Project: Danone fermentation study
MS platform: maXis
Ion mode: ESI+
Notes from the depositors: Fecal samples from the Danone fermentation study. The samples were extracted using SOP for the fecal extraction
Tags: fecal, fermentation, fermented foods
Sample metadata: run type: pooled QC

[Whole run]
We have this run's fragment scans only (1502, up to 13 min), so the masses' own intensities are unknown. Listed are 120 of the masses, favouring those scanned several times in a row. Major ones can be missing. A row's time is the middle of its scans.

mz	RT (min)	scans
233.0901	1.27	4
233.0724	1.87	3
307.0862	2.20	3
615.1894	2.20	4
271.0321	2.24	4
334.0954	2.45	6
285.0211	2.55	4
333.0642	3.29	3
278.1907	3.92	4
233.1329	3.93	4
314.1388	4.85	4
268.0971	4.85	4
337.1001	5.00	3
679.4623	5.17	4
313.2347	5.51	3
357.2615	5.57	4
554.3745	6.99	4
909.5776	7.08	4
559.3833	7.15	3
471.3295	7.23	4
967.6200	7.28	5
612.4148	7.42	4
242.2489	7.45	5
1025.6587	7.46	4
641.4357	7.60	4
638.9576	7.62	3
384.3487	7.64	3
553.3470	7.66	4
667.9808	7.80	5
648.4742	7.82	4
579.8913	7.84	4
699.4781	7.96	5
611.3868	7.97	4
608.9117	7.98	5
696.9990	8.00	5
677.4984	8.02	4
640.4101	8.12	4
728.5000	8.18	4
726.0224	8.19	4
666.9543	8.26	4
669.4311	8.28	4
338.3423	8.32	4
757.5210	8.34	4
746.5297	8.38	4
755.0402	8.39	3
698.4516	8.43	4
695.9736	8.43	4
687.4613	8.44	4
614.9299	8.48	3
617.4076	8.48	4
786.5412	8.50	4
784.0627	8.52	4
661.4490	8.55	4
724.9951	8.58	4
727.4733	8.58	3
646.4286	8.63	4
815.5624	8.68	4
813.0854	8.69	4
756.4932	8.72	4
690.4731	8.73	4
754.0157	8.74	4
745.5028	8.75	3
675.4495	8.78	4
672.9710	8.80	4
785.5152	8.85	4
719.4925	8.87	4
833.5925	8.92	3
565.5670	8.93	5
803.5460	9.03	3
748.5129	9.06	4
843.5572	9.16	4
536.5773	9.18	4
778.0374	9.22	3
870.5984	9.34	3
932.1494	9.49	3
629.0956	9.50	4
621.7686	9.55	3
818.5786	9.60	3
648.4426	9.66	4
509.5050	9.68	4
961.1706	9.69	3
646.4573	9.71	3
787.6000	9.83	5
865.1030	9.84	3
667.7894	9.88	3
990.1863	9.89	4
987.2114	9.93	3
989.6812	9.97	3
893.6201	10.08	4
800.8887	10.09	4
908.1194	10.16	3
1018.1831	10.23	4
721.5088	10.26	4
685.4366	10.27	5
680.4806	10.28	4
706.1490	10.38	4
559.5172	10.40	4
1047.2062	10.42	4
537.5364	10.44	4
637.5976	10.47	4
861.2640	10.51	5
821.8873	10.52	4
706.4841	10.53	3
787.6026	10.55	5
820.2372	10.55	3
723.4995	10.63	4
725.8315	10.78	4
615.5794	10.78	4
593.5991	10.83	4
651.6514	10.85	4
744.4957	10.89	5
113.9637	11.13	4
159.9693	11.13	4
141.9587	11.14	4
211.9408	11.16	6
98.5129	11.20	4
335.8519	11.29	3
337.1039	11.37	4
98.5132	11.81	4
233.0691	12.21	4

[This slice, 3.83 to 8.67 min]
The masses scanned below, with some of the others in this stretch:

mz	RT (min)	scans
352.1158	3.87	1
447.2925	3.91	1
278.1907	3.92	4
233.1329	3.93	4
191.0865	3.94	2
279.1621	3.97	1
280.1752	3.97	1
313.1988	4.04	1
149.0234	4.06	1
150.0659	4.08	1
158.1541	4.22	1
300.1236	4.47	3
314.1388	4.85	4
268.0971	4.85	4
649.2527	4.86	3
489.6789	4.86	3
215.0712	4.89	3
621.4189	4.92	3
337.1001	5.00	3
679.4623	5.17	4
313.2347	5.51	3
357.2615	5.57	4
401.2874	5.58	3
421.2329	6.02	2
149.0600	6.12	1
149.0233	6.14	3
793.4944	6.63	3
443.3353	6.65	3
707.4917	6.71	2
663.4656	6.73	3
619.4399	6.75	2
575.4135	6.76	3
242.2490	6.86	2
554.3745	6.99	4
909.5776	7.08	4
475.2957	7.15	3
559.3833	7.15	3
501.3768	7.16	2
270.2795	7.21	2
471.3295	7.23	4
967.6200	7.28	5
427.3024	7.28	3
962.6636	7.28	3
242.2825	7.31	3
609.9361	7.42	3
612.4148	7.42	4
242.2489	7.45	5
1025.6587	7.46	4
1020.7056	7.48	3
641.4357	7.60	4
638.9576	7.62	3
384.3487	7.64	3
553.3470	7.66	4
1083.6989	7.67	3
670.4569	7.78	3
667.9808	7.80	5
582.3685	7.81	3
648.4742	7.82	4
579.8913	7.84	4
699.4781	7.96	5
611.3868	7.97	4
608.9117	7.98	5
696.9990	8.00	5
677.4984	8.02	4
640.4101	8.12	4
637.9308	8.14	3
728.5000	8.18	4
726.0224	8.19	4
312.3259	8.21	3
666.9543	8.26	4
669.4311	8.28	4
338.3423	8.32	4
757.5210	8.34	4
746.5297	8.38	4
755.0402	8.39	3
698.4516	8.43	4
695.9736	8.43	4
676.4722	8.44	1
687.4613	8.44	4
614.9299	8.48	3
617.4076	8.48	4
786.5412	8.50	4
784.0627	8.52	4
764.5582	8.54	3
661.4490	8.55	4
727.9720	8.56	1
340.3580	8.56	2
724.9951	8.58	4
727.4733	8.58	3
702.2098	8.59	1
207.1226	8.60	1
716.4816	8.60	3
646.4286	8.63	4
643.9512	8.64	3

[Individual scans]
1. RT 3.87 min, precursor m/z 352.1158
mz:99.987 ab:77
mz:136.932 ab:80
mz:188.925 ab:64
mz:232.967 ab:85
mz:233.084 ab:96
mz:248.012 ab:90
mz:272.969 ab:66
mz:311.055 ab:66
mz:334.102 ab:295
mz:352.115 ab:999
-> Ion formula C18H19NNaO5+; adduct and structure open. Another ion of the same compound would help confirm this.

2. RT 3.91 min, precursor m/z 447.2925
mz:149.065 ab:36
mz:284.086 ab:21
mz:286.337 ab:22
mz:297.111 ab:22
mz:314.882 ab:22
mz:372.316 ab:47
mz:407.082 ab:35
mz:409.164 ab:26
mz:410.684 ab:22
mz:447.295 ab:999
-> Ion formula probably C21H44NaO8+. Another ion of the same compound would help confirm this.

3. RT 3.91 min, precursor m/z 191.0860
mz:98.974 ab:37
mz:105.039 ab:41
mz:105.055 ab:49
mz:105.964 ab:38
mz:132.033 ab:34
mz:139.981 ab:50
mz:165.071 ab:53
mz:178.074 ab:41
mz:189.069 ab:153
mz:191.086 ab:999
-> Ion formula probably C15H11+. Possibly formed in the source.

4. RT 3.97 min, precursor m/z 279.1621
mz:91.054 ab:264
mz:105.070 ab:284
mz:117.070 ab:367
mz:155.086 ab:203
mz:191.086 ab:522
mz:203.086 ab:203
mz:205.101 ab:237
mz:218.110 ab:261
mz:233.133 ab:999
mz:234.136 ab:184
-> Low-mass fragments fit 117.070 C9H9+, 105.070 C8H9+, 91.054 C7H7+. Often a marker: 91.054 (benzyl or tropylium); isomers are possible. Formula: undetermined. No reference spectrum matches.

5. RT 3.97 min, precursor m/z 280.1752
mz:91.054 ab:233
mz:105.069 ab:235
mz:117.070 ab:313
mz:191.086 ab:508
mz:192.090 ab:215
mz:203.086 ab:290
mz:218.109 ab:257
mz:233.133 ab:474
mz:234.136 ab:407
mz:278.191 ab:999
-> Low-mass fragments fit 117.070 C9H9+. Formula: undetermined. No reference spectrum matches.

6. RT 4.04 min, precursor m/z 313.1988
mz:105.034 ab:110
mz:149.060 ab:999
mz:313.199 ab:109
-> Formula: undetermined. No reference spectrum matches.

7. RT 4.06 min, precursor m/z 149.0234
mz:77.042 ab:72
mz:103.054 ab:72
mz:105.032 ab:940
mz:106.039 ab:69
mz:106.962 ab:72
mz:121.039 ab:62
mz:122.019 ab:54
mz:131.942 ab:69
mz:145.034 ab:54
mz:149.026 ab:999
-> Ion formula C8H5O3+; adduct and structure open. This scan alone may not settle the call. Estimated probability 0.97.
Peak formulas, by exact mass: 105.032 C7H5O+ loss of CO2

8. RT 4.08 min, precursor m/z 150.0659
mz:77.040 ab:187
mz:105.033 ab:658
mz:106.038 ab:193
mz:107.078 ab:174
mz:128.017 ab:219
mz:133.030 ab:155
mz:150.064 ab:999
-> Ion formula probably C7H8N3O+. This scan alone may not settle the call.

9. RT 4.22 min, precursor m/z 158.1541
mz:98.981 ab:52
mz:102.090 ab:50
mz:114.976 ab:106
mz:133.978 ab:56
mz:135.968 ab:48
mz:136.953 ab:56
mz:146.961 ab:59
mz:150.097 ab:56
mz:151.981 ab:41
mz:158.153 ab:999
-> Ion formula probably C9H20NO+.

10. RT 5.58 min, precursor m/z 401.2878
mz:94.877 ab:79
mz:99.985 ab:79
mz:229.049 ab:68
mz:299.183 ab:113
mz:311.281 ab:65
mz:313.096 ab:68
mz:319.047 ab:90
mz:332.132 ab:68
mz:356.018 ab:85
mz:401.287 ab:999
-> Ion formula probably C20H42NaO6+. Another ion of the same compound would help confirm this.

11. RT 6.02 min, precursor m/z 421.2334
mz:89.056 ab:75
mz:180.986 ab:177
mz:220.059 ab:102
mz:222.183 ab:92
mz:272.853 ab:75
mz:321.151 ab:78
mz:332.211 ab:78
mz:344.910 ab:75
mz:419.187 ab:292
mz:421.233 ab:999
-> Ion formula C18H39NaO7P+; adduct and structure open. This scan alone may not settle the call.

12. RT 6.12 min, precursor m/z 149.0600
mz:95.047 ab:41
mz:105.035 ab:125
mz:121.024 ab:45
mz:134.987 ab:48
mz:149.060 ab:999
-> Ion formula probably C9H9O2+.

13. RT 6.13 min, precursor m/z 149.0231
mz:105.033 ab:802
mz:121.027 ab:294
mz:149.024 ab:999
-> Ion formula C8H5O3+; adduct and structure open. This scan alone may not settle the call. Estimated probability 0.95.
Peak formulas, by exact mass: 149.024 C8H5O3+ precursor; 121.027 C7H5O2+ loss of CO; 105.033 C7H5O+ loss of CO2

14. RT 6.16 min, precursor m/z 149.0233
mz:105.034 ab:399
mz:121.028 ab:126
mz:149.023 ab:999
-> Ion formula C8H5O3+; adduct and structure open. This scan alone may not settle the call. Estimated probability 0.97.
Peak formulas, by exact mass: 149.023 C8H5O3+ precursor; 121.028 C7H5O2+ loss of CO; 105.034 C7H5O+ loss of CO2

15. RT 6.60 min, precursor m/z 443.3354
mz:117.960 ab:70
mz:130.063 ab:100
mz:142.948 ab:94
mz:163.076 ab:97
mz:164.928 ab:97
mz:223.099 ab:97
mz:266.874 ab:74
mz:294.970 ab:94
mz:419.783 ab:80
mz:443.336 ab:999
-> Ion formula probably C23H48NaO6+. Another ion of the same compound would help confirm this.

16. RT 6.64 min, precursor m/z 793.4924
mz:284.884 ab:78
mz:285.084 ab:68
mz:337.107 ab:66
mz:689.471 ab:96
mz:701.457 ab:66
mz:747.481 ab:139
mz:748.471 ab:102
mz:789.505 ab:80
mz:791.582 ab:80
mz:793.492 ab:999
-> Mass differences fit CH3NO to 748.471. Formula: undetermined. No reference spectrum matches.

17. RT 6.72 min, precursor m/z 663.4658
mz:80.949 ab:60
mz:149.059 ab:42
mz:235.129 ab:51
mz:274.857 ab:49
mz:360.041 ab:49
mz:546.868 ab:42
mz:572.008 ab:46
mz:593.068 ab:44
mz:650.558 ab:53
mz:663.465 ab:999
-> Ion formula probably C33H68NaO11+. Another ion of the same compound would help confirm this.

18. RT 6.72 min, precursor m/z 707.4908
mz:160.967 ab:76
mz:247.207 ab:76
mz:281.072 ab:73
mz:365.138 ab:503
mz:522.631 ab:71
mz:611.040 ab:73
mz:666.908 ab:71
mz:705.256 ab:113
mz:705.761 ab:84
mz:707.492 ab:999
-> Ion formula probably C35H72NaO12+. Another ion of the same compound would help confirm this.

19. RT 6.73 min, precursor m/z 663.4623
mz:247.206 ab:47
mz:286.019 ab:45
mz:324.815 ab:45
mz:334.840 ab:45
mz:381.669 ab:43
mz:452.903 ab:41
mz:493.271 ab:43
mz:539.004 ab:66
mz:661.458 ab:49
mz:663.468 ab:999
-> Ion formula C33H68NaO11+; adduct and structure open. Another ion of the same compound would help confirm this.

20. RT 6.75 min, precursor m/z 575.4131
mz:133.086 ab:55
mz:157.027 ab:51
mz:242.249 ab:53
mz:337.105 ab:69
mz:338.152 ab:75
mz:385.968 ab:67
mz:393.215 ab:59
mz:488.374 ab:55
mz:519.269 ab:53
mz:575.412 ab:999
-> Ion formula C29H60NaO9+; adduct and structure open. Another ion of the same compound would help confirm this.

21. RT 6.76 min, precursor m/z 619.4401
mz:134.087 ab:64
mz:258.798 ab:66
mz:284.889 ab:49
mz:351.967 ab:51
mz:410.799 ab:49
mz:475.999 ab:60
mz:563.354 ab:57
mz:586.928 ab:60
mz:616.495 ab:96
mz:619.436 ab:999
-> Ion formula probably C31H64NaO10+. Another ion of the same compound would help confirm this.

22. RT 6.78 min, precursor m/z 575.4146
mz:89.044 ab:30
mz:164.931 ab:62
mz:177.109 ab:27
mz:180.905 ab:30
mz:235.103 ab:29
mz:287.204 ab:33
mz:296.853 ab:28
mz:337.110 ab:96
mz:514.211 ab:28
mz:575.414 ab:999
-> Ion formula C29H60NaO9+; adduct and structure open. Another ion of the same compound would help confirm this.

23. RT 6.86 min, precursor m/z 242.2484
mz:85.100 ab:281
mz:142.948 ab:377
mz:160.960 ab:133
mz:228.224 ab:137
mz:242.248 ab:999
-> Ion formula probably C15H32NO+. This scan alone may not settle the call.

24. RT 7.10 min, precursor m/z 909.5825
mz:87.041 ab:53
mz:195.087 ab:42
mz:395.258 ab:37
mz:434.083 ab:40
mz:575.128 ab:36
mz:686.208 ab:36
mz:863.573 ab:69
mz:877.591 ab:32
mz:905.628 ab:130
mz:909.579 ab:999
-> Mass differences fit CH2O2 to 863.573. Formula: undetermined. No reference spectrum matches.

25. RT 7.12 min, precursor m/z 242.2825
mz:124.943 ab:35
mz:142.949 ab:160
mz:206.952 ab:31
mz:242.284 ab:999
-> Ion formula probably C16H36N+. This scan alone may not settle the call.

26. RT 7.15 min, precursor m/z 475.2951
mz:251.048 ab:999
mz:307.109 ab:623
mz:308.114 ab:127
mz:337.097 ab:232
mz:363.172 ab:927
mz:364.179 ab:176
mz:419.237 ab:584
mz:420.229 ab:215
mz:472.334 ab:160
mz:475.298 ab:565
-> Ion formula C28H44O4P+; adduct and structure open. This scan alone may not settle the call.

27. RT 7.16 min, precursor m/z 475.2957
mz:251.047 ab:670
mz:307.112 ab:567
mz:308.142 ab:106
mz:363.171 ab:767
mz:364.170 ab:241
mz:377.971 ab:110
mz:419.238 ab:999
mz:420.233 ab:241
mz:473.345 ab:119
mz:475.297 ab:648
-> Ion formula C28H44O4P+; adduct and structure open. This scan alone may not settle the call.

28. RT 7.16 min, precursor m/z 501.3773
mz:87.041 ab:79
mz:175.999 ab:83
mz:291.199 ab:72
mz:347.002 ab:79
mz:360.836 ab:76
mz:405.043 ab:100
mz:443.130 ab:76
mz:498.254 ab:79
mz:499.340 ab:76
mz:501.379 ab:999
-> Ion formula probably C26H54NaO7+. Another ion of the same compound would help confirm this.

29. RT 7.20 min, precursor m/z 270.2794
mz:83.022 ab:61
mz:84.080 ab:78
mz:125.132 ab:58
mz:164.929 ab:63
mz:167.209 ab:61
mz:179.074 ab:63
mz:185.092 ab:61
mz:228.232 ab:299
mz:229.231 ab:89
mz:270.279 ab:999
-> Ion formula probably C17H36NO+.

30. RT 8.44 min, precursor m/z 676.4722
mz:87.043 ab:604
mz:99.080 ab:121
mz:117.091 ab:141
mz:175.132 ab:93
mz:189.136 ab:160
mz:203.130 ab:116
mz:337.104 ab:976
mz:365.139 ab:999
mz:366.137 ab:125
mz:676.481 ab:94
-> Low-mass fragments fit 117.091 C6H13O2+, 87.043 C4H7O2+. Formula: undetermined. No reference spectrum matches.

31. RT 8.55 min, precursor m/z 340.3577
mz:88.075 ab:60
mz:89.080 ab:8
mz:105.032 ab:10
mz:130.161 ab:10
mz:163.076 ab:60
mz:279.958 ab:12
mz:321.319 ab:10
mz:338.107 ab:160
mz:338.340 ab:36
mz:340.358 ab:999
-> Ion formula probably C22H46NO+.

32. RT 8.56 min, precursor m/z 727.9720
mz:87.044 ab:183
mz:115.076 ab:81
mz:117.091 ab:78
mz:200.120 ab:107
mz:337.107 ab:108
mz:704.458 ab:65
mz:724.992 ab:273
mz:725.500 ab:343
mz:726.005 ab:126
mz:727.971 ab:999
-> Low-mass fragments fit 117.091 C6H13O2+, 115.076 C6H11O2+, 87.044 C4H7O2+. Formula: undetermined. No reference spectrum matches.

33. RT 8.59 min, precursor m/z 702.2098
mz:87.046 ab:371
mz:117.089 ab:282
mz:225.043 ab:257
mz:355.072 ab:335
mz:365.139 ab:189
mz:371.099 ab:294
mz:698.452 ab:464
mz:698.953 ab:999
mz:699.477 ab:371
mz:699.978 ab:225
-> Likely siloxane background ion. This scan alone may not settle the call. Estimated probability 0.93.

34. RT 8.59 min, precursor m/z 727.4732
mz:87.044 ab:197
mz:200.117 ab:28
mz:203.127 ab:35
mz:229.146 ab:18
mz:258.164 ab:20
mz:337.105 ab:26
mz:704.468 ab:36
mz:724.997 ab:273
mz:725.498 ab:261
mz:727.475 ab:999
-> Low-mass fragments fit 87.044 C4H7O2+. Formula: undetermined. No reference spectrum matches.

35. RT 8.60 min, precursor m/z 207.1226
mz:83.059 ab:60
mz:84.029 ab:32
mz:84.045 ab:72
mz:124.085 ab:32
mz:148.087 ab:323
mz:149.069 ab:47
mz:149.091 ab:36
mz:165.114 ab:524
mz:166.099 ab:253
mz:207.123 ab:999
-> Ion formula probably C10H15N4O+. This scan alone may not settle the call.

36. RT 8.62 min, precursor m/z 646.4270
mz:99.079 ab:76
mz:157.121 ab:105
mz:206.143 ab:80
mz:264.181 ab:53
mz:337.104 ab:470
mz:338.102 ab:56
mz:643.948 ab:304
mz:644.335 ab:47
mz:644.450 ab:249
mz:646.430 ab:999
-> Formula: undetermined. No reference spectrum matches.

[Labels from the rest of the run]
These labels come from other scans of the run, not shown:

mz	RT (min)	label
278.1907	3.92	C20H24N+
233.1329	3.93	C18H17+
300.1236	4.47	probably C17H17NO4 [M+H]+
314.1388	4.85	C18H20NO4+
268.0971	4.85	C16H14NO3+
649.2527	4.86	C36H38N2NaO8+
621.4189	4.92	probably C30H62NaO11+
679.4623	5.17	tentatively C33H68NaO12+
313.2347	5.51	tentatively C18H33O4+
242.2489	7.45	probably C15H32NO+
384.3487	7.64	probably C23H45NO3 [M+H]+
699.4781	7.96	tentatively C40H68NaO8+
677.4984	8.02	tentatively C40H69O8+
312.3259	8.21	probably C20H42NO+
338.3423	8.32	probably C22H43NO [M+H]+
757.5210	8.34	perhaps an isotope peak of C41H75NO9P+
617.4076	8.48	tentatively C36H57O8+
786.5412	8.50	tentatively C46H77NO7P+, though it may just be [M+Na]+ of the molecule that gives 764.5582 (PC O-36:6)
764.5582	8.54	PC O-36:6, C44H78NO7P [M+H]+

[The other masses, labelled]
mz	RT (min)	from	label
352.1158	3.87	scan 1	probably C18H19NNaO5+
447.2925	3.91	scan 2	tentatively C21H44NaO8+
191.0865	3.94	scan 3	tentatively C15H11+
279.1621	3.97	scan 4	no label
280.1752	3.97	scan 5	no label
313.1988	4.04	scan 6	no label
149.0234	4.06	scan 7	probably C8H5O3+
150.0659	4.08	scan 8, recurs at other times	tentatively C7H8N3O+ (perhaps background, or a peak's tail)
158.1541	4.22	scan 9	tentatively C9H20NO+
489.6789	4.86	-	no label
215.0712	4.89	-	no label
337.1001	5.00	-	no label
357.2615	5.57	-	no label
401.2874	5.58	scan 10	tentatively C20H42NaO6+
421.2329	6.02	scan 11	probably C18H39NaO7P+
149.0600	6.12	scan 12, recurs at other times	tentatively C9H9O2+ (perhaps background, or a peak's tail)
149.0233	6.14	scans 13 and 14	probably C8H5O3+
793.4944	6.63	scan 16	no label
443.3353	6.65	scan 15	tentatively C23H48NaO6+
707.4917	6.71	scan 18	tentatively C35H72NaO12+
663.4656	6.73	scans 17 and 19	tentatively C33H68NaO11+
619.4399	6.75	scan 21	tentatively C31H64NaO10+
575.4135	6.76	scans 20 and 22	probably C29H60NaO9+
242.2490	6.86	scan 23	tentatively C15H32NO+
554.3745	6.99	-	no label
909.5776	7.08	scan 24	no label
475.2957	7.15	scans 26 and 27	probably C28H44O4P+
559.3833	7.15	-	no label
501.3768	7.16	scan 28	tentatively C26H54NaO7+
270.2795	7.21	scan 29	tentatively C17H36NO+
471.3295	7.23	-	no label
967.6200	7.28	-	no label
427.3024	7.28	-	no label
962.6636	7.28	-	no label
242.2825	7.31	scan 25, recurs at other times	tentatively C16H36N+ (perhaps background, or a peak's tail)
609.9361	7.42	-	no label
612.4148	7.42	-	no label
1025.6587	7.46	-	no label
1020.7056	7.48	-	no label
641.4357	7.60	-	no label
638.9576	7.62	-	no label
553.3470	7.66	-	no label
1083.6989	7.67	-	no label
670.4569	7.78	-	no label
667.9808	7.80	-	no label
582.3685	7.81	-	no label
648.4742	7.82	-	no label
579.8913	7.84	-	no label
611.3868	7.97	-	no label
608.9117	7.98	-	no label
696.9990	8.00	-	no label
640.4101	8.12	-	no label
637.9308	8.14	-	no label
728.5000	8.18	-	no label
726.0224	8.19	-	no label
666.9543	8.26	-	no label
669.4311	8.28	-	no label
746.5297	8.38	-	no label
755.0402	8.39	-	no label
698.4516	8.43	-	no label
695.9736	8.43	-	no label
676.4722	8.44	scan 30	no label
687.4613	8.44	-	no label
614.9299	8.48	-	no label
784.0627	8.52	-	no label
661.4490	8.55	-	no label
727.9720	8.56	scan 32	no label
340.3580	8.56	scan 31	tentatively C22H46NO+
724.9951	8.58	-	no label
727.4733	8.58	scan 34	no label
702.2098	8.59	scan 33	probably a siloxane background ion
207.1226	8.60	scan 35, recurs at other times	tentatively C10H15N4O+ (perhaps background, or a peak's tail)
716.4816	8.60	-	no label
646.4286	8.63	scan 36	no label
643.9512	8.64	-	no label